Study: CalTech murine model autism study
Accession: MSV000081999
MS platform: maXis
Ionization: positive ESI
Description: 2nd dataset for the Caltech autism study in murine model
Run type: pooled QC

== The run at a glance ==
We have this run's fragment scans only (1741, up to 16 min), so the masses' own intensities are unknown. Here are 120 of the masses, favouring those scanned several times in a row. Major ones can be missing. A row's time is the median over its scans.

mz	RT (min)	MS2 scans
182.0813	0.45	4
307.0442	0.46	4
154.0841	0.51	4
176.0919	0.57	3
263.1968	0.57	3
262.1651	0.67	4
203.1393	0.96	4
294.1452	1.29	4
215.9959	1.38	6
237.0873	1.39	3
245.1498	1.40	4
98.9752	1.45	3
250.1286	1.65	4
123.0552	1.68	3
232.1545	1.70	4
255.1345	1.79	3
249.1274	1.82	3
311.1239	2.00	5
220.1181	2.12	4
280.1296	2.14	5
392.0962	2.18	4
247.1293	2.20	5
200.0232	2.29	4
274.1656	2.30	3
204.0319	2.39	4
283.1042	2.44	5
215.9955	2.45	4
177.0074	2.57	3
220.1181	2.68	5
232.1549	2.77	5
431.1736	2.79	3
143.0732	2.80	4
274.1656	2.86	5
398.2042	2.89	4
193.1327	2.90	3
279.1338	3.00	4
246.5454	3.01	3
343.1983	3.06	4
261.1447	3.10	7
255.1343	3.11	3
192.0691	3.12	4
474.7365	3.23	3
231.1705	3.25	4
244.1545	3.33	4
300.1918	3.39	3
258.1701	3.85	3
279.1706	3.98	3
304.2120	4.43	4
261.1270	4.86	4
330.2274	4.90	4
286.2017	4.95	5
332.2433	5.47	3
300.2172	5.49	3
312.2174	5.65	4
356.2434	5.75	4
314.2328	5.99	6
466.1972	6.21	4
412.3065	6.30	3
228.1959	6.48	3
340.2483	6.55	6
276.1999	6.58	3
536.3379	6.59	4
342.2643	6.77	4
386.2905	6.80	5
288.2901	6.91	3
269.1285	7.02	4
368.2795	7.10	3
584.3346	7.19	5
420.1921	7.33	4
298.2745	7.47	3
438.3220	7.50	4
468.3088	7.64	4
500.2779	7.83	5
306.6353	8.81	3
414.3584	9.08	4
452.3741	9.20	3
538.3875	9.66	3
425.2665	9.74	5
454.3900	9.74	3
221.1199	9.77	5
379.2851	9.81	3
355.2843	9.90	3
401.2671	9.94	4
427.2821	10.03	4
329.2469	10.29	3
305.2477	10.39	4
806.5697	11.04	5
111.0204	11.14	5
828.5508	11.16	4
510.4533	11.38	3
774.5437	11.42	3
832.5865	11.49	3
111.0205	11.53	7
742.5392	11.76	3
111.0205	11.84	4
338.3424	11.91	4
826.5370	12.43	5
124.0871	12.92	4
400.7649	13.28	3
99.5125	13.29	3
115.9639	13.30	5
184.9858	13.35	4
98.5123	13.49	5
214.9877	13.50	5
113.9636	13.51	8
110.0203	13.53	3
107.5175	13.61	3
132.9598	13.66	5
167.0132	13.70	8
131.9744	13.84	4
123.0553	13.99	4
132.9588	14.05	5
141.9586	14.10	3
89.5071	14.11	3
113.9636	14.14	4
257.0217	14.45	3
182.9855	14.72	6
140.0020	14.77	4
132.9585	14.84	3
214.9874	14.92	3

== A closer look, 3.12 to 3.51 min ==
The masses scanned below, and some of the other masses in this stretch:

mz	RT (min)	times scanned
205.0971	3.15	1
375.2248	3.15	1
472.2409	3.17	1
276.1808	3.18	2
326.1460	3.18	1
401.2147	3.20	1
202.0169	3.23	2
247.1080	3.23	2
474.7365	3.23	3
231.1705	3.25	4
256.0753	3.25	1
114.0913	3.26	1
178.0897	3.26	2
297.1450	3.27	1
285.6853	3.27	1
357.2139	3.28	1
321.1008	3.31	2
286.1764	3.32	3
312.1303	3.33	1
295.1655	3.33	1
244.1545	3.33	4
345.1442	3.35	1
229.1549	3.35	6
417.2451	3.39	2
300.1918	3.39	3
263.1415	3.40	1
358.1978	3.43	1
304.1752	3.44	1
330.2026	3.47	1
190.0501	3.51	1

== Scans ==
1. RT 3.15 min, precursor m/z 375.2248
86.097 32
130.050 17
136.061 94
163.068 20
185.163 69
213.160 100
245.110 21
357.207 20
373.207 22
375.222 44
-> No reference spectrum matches. No confident formula. Small ions: 130.050 C5H8NO3+.

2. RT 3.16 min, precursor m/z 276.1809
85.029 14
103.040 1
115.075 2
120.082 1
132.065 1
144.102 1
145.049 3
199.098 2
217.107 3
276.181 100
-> CAR 6:0;O, C13H25NO5, [M+H]+; acylcarnitine by its class-specific fragments. Only the carbons, unsaturation and extra oxygens of the chain are known.
Peak assignments:
m/z 276.181 C13H26NO5+ (precursor)
m/z 217.107 C10H17O5+
m/z 199.098 C10H15O4+
m/z 145.049 C6H9O4+
m/z 144.102 C7H14NO2+
m/z 120.082 C8H10N+
m/z 115.075 C6H11O2+
m/z 103.040 C4H7O3+
m/z 85.029 C4H5O2+

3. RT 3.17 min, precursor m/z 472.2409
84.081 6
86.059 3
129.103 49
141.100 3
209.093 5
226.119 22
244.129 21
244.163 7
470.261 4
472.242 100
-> Likely formula C20H33N5O8 ([M+H]+, ion C20H34N5O8+).

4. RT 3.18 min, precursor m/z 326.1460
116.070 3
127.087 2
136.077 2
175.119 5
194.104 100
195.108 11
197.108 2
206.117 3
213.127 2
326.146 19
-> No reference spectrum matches. No confident formula. Mass differences fit C5H8O4 to 194.104.

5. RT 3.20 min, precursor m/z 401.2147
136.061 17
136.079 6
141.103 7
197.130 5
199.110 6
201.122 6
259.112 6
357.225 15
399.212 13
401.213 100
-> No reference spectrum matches. No confident formula. Mass differences fit CO2 to 357.225. Small ions: 141.103 C7H13N2O+.

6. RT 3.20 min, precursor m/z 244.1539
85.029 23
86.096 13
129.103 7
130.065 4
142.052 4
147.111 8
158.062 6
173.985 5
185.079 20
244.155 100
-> Tentative composition C12H22NO4+.

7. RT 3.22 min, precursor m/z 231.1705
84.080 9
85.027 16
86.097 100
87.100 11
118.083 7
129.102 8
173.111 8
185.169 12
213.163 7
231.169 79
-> Likely formula C11H22N2O3 ([M+H]+, ion C11H23N2O3+). A better scan would help confirm this. (p = 0.85).
Peak assignments:
m/z 231.169 C11H23N2O3+ (precursor)
m/z 129.102 C6H13N2O+
m/z 86.097 C5H12N+

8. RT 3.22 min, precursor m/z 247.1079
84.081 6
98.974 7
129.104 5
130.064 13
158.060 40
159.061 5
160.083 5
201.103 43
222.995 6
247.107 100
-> Likely formula C13H14N2O3 ([M+H]+, ion C13H15N2O3+). (p = 0.82).
Peak assignments:
m/z 247.107 C13H15N2O3+ (precursor)
m/z 201.103 C12H13N2O+
m/z 158.060 C10H8NO+
m/z 84.081 C5H10N+

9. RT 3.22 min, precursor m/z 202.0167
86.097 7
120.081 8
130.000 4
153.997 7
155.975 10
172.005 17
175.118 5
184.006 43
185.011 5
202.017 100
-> Tentative composition C7H8NO4S+. (p = 0.66).
Peak assignments:
m/z 202.017 C7H8NO4S+ (precursor)
m/z 184.006 C7H6NO3S+
m/z 153.997 C6H4NO2S+

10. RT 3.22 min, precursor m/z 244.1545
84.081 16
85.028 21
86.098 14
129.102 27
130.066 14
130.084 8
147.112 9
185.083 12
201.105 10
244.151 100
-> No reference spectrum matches. No confident formula. Small ions: 85.028 C4H5O2+, 84.081 C5H10N+. Possible markers: 84.081 (lysine or pipecolate immonium).

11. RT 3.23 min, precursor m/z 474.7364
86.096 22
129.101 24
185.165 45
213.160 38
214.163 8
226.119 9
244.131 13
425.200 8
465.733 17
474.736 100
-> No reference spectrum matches. No confident formula. Small ions: 86.096 C5H12N+. Possible markers: 86.096 (leucine or isoleucine immonium).

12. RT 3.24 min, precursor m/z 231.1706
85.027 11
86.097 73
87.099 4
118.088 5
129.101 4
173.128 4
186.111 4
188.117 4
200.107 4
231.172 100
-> Likely formula C11H22N2O3 ([M+H]+, ion C11H23N2O3+). (p = 0.91).
Peak assignments:
m/z 231.172 C11H23N2O3+ (precursor)
m/z 173.128 C8H17N2O2+
m/z 86.097 C5H12N+

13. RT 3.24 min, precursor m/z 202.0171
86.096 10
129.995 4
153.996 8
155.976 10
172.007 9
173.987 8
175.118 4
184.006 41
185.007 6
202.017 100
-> Likely formula C7H7NO4S ([M+H]+, ion C7H8NO4S+). (p = 0.84).
Candidates for C7H7NO4S [M+H]+, with the chance of each:
4-Sulfamoylbenzoic acid, NS(=O)(=O)c1ccc(C(=O)O)cc1, p=0.26
none of these, p=0.74
Peak assignments:
m/z 202.017 C7H8NO4S+ (precursor)
m/z 184.006 C7H6NO3S+
m/z 172.007 C6H6NO3S+
m/z 153.996 C6H4NO2S+
m/z 129.995 C4H4NO2S+

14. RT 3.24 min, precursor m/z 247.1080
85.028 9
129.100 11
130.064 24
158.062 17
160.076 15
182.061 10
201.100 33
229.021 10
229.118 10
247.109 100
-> Likely formula C13H14N2O3 ([M+H]+, ion C13H15N2O3+).

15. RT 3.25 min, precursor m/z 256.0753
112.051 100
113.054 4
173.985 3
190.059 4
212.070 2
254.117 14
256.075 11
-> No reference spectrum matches. Candidate ion formulas, none certain: C10H14N3O3S+ 0.41. Small ions: 112.051 C4H6N3O+.

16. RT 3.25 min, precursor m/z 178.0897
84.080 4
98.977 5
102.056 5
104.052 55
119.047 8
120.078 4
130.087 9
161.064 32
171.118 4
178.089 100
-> Tentative composition C7H16NO2S+. This spectrum alone may not be enough to confirm it. (p = 0.69).
Candidates for C7H15NO2S [M+H]+, with the chance of each:
Dihomomethionine, CSCCCCC(N)C(=O)O, p=0.12
none of these, p=0.88
Peak assignments:
m/z 178.089 C7H16NO2S+ (precursor)
m/z 161.064 C7H13O2S+
m/z 130.087 C6H12NO2+
m/z 104.052 C4H10NS+
m/z 102.056 C4H8NO2+
m/z 84.080 C5H10N+

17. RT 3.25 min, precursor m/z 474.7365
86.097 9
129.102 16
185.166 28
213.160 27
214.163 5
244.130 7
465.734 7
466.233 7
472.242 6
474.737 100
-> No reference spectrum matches. No confident formula. Small ions: 86.097 C5H12N+. Possible markers: 86.097 (leucine or isoleucine immonium).

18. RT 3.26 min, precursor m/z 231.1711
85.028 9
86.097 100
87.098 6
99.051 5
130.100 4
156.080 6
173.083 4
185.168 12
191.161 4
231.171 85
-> Likely formula C11H22N2O3 ([M+H]+, ion C11H23N2O3+). A better scan would help confirm this. (p = 0.85).
Peak assignments:
m/z 231.171 C11H23N2O3+ (precursor)
m/z 86.097 C5H12N+
m/z 85.028 C4H5O2+

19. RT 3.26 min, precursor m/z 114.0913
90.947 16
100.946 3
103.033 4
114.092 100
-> Ion formula C6H12NO+; adduct and structure open.

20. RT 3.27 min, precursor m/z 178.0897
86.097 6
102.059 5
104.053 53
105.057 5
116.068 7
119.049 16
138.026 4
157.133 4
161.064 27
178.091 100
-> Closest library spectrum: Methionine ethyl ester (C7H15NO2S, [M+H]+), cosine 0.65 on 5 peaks; too weak to name it. Candidate ion formulas, none certain: C7H16NO2S+ 0.51. If right, neutral C7H15NO2S, [M+H]+. Under C7H16NO2S+: fragments: 161.064 C7H13O2S+, 104.053 C4H10NS+, 86.097 C5H12N+. Mass differences fit NH3 to 161.064.

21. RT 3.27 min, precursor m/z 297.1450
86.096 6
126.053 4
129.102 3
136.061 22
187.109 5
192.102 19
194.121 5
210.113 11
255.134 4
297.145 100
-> Tentative composition C14H21N2O5+. This spectrum alone may not be enough to confirm it. (p = 0.52).
Peak assignments:
m/z 297.145 C14H21N2O5+ (precursor)
m/z 255.134 C12H19N2O4+
m/z 210.113 C11H16NO3+
m/z 192.102 C11H14NO2+
m/z 187.109 C8H15N2O3+
m/z 136.061 C4H10NO4+
m/z 129.102 C6H13N2O+
m/z 86.096 C5H12N+

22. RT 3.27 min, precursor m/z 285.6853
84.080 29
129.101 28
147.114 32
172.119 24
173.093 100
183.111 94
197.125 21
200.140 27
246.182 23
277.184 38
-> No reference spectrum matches. No confident formula. Small ions: 84.080 C5H10N+. Possible markers: 84.080 (lysine or pipecolate immonium).

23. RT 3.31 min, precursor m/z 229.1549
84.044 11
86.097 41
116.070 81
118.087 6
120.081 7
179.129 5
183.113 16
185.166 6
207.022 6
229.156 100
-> Likely formula C11H20N2O3 ([M+H]+, ion C11H21N2O3+). (p = 0.93).
Candidates for C11H20N2O3 [M+H]+, with the chance of each:
H-Ile-Pro-OH, CCC(C)C(N)C(=O)N1CCCC1C(=O)O, p=0.19
Leucylproline, CC(C)CC(N)C(=O)N1CCCC1C(=O)O, p=0.10
none of these, p=0.71
Peak assignments:
m/z 229.156 C11H21N2O3+ (precursor)
m/z 185.166 C10H21N2O+
m/z 183.113 C9H15N2O2+
m/z 120.081 C8H10N+
m/z 118.087 C5H12NO2+
m/z 116.070 C5H10NO2+
m/z 86.097 C5H12N+
m/z 84.044 C4H6NO+

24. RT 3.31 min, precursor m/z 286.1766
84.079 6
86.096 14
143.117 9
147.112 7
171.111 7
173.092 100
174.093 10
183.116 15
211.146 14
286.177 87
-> Likely formula C13H23N3O4 ([M+H]+, ion C13H24N3O4+). (p = 0.87). Likely class: Carboxylic acids and derivatives.
Candidates for C13H23N3O4 [M+H]+, with the chance of each:
Ile-Pro-Gly, CCC(C)C(N)C(=O)N1CCCC1C(=O)NCC(=O)O, p=0.21
Leu-Pro-Gly, CC(C)CC(N)C(=O)N1CCCC1C(=O)NCC(=O)O, p=0.20
CC(C)CC(N)C(=O)NCC(=O)N1CCCC1C(=O)O, p=0.11
none of these, p=0.48
Peak assignments:
m/z 286.177 C13H24N3O4+ (precursor)
m/z 173.092 C7H13N2O3+
m/z 147.112 C6H15N2O2+
m/z 86.096 C5H12N+

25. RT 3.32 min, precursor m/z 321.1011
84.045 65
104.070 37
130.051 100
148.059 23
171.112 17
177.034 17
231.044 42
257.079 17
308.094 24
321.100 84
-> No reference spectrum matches. No confident formula. Small ions: 104.070 C4H10NO2+, 84.045 C4H6NO+. Possible markers: 84.045 (glutamate or glutamine fragment).

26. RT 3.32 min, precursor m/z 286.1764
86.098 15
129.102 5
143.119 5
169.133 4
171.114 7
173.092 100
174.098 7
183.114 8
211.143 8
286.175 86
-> Likely formula C13H23N3O4 ([M+H]+, ion C13H24N3O4+). (p = 0.88).
Candidates for C13H23N3O4 [M+H]+, with the chance of each:
Ile-Pro-Gly, CCC(C)C(N)C(=O)N1CCCC1C(=O)NCC(=O)O, p=0.21
Leu-Pro-Gly, CC(C)CC(N)C(=O)N1CCCC1C(=O)NCC(=O)O, p=0.19
CC(C)CC(N)C(=O)NCC(=O)N1CCCC1C(=O)O, p=0.11
none of these, p=0.49
Peak assignments:
m/z 286.175 C13H24N3O4+ (precursor)
m/z 183.114 C9H15N2O2+
m/z 173.092 C7H13N2O3+
m/z 171.114 C8H15N2O2+
m/z 169.133 C9H17N2O+
m/z 129.102 C6H13N2O+

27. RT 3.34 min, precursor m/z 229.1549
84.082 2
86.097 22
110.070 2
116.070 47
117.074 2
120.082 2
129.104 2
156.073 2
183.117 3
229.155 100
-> Likely formula C11H20N2O3 ([M+H]+, ion C11H21N2O3+). (p = 0.91). Likely class: Carboxylic acids and derivatives. A better scan would help confirm this.
Candidates for C11H20N2O3 [M+H]+, with the chance of each:
H-Ile-Pro-OH, CCC(C)C(N)C(=O)N1CCCC1C(=O)O, p=0.17
Leucylproline, CC(C)CC(N)C(=O)N1CCCC1C(=O)O, p=0.09
none of these, p=0.74
Peak assignments:
m/z 229.155 C11H21N2O3+ (precursor)
m/z 116.070 C5H10NO2+
m/z 86.097 C5H12N+

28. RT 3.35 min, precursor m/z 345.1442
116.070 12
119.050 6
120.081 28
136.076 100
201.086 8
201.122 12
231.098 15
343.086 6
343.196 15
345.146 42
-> [M+H]+ of C18H20N2O5; probably Tyr-Tyr, NC(Cc1ccc(O)cc1)C(=O)NC(Cc1ccc(O)cc1)C(=O)O or a near isomer. (p = 0.74).
Candidates for C18H20N2O5 [M+H]+, with the chance of each:
Tyr-Tyr, NC(Cc1ccc(O)cc1)C(=O)NC(Cc1ccc(O)cc1)C(=O)O, p=0.45
none of these, p=0.55
Peak assignments:
m/z 345.146 C18H21N2O5+ (precursor)
m/z 231.098 C9H15N2O5+
m/z 201.086 C8H13N2O4+
m/z 136.076 C8H10NO+
m/z 120.081 C8H10N+
m/z 119.050 C8H7O+
m/z 116.070 C5H10NO2+

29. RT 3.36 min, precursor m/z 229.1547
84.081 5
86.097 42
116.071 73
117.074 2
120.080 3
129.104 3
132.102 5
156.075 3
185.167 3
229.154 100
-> Likely formula C11H20N2O3 ([M+H]+, ion C11H21N2O3+). (p = 0.97).
Candidates for C11H20N2O3 [M+H]+, with the chance of each:
H-Ile-Pro-OH, CCC(C)C(N)C(=O)N1CCCC1C(=O)O, p=0.10
Leucylproline, CC(C)CC(N)C(=O)N1CCCC1C(=O)O, p=0.10
none of these, p=0.80
Peak assignments:
m/z 229.154 C11H21N2O3+ (precursor)
m/z 132.102 C6H14NO2+
m/z 116.071 C5H10NO2+
m/z 86.097 C5H12N+
m/z 84.081 C5H10N+

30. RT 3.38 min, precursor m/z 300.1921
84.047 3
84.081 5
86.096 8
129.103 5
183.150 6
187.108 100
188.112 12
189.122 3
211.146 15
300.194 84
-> Likely formula C14H25N3O4 ([M+H]+, ion C14H26N3O4+). (p = 0.91).
Candidates for C14H25N3O4 [M+H]+, with the chance of each:
Ile-Pro-Ala, CCC(C)C(N)C(=O)N1CCCC1C(=O)NC(C)C(=O)O, p=0.14
Leu-Pro-Ala, CC(C)CC(N)C(=O)N1CCCC1C(=O)NC(C)C(=O)O, p=0.10
none of these, p=0.76
Peak assignments:
m/z 300.194 C14H26N3O4+ (precursor)
m/z 187.108 C8H15N2O3+
m/z 183.150 C10H19N2O+
m/z 129.103 C6H13N2O+
m/z 86.096 C5H12N+
m/z 84.081 C5H10N+

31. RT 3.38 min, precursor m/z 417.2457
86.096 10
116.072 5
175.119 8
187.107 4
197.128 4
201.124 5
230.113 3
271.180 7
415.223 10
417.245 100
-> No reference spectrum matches. No confident formula. Small ions: 86.096 C5H12N+. Possible markers: 86.096 (leucine or isoleucine immonium).

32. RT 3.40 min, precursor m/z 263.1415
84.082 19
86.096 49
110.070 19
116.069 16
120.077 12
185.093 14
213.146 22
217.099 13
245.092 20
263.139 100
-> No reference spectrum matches. No confident formula. Mass differences fit C2H6O to 217.099. Small ions: 86.096 C5H12N+. Possible markers: 86.096 (leucine or isoleucine immonium).

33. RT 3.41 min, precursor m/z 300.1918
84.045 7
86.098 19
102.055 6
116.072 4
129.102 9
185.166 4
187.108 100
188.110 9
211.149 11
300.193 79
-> Likely formula C14H25N3O4 ([M+H]+, ion C14H26N3O4+). A better scan would help confirm this. (p = 0.86).
Candidates for C14H25N3O4 [M+H]+, with the chance of each:
Ile-Pro-Ala, CCC(C)C(N)C(=O)N1CCCC1C(=O)NC(C)C(=O)O, p=0.31
Leu-Pro-Ala, CC(C)CC(N)C(=O)N1CCCC1C(=O)NC(C)C(=O)O, p=0.17
none of these, p=0.52
Peak assignments:
m/z 300.193 C14H26N3O4+ (precursor)
m/z 187.108 C8H15N2O3+
m/z 129.102 C6H13N2O+
m/z 102.055 C4H8NO2+
m/z 84.045 C4H6NO+

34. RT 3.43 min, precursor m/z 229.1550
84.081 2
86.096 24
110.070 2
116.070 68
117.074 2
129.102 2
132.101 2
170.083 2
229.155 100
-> [M+H]+ of C11H20N2O3; a weak lead is H-Ile-Pro-OH, CCC(C)C(N)C(=O)N1CCCC1C(=O)O or something close to it. (p = 0.51). Likely class: Carboxylic acids and derivatives.
Candidates for C11H20N2O3 [M+H]+, with the chance of each:
H-Ile-Pro-OH, CCC(C)C(N)C(=O)N1CCCC1C(=O)O, p=0.10
Leucylproline, CC(C)CC(N)C(=O)N1CCCC1C(=O)O, p=0.10
none of these, p=0.80
Peak assignments:
m/z 229.155 C11H21N2O3+ (precursor)
m/z 116.070 C5H10NO2+
m/z 86.096 C5H12N+

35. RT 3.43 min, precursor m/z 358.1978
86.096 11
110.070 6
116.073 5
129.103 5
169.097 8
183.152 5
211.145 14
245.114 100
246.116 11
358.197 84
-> Likely formula C16H27N3O6 ([M+H]+, ion C16H28N3O6+). (p = 0.86).
Candidates for C16H27N3O6 [M+H]+, with the chance of each:
Ile-Pro-Glu, CCC(C)C(N)C(=O)N1CCCC1C(=O)NC(CCC(=O)O)C(=O)O, p=0.13
Leu-Pro-Glu, CC(C)CC(N)C(=O)N1CCCC1C(=O)NC(CCC(=O)O)C(=O)O, p=0.12
Ile-Glu-Pro, CCC(C)C(N)C(=O)NC(CCC(=O)O)C(=O)N1CCCC1C(=O)O, p=0.05
CCC(C)C(N)C(=O)N1CCCC1C(=O)NC(C(=O)O)C(C)C(=O)O (in silico), p=0.04
none of these, p=0.66
Peak assignments:
m/z 358.197 C16H28N3O6+ (precursor)
m/z 245.114 C10H17N2O5+
m/z 211.145 C11H19N2O2+
m/z 169.097 C8H13N2O2+
m/z 129.103 C6H13N2O+
m/z 86.096 C5H12N+

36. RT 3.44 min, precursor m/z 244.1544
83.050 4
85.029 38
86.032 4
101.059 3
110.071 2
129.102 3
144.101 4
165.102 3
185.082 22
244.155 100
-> Level 3: CAR 5:1 | C12H21NO4 | [M+H]+.
Peak assignments:
m/z 244.155 C12H22NO4+ (precursor)
m/z 144.101 C7H14NO2+
m/z 85.029 C4H5O2+
m/z 83.050 C5H7O+

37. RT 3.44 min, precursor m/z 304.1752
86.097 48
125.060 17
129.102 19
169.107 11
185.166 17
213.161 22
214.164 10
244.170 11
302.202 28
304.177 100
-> Tentative composition C14H26NO6+. A better scan would help confirm this.

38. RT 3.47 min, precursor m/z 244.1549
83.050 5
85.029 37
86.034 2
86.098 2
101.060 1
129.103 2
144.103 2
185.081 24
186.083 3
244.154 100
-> Ion formula C12H22NO4+; adduct and structure open. A better scan would help confirm this. (p = 0.94).
Peak assignments:
m/z 244.154 C12H22NO4+ (precursor)
m/z 185.081 C9H13O4+
m/z 144.103 C7H14NO2+
m/z 85.029 C4H5O2+

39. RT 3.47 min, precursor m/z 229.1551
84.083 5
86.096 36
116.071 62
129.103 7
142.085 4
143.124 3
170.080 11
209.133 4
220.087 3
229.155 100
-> Likely formula C11H20N2O3 ([M+H]+, ion C11H21N2O3+). A better scan would help confirm this. (p = 0.92).
Peak assignments:
m/z 229.155 C11H21N2O3+ (precursor)
m/z 129.103 C6H13N2O+
m/z 116.071 C5H10NO2+
m/z 86.096 C5H12N+

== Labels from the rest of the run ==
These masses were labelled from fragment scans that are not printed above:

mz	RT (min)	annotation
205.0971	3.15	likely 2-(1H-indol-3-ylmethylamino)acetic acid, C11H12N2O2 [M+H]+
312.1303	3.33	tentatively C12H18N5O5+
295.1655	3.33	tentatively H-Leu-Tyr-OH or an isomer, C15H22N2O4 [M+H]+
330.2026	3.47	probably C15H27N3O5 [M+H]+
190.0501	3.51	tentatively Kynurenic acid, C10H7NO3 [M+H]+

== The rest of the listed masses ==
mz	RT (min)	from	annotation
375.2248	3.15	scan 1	unknown
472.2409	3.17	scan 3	probably C20H33N5O8 [M+H]+
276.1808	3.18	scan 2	CAR 6:0;O, C13H25NO5 [M+H]+
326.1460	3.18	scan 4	unknown
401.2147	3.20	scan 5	unknown
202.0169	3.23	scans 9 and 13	probably C7H7NO4S [M+H]+
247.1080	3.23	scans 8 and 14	probably C13H14N2O3 [M+H]+
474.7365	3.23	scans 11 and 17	unknown
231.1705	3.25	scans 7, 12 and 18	probably C11H22N2O3 [M+H]+
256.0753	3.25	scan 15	unknown
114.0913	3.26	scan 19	probably C6H12NO+
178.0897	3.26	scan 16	tentatively C7H16NO2S+
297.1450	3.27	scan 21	tentatively C14H21N2O5+
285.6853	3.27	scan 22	unknown
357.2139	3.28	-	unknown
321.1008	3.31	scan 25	unknown
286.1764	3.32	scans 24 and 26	probably C13H23N3O4 [M+H]+
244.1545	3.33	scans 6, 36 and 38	CAR 5:1, C12H21NO4 [M+H]+
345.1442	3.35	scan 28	likely Tyr-Tyr or an isomer, C18H20N2O5 [M+H]+
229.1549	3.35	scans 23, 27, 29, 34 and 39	tentatively H-Ile-Pro-OH or an isomer, C11H20N2O3 [M+H]+
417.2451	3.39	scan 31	unknown
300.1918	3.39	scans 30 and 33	probably C14H25N3O4 [M+H]+
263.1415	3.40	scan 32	unknown
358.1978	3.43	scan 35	probably C16H27N3O6 [M+H]+
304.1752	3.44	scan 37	tentatively C14H26NO6+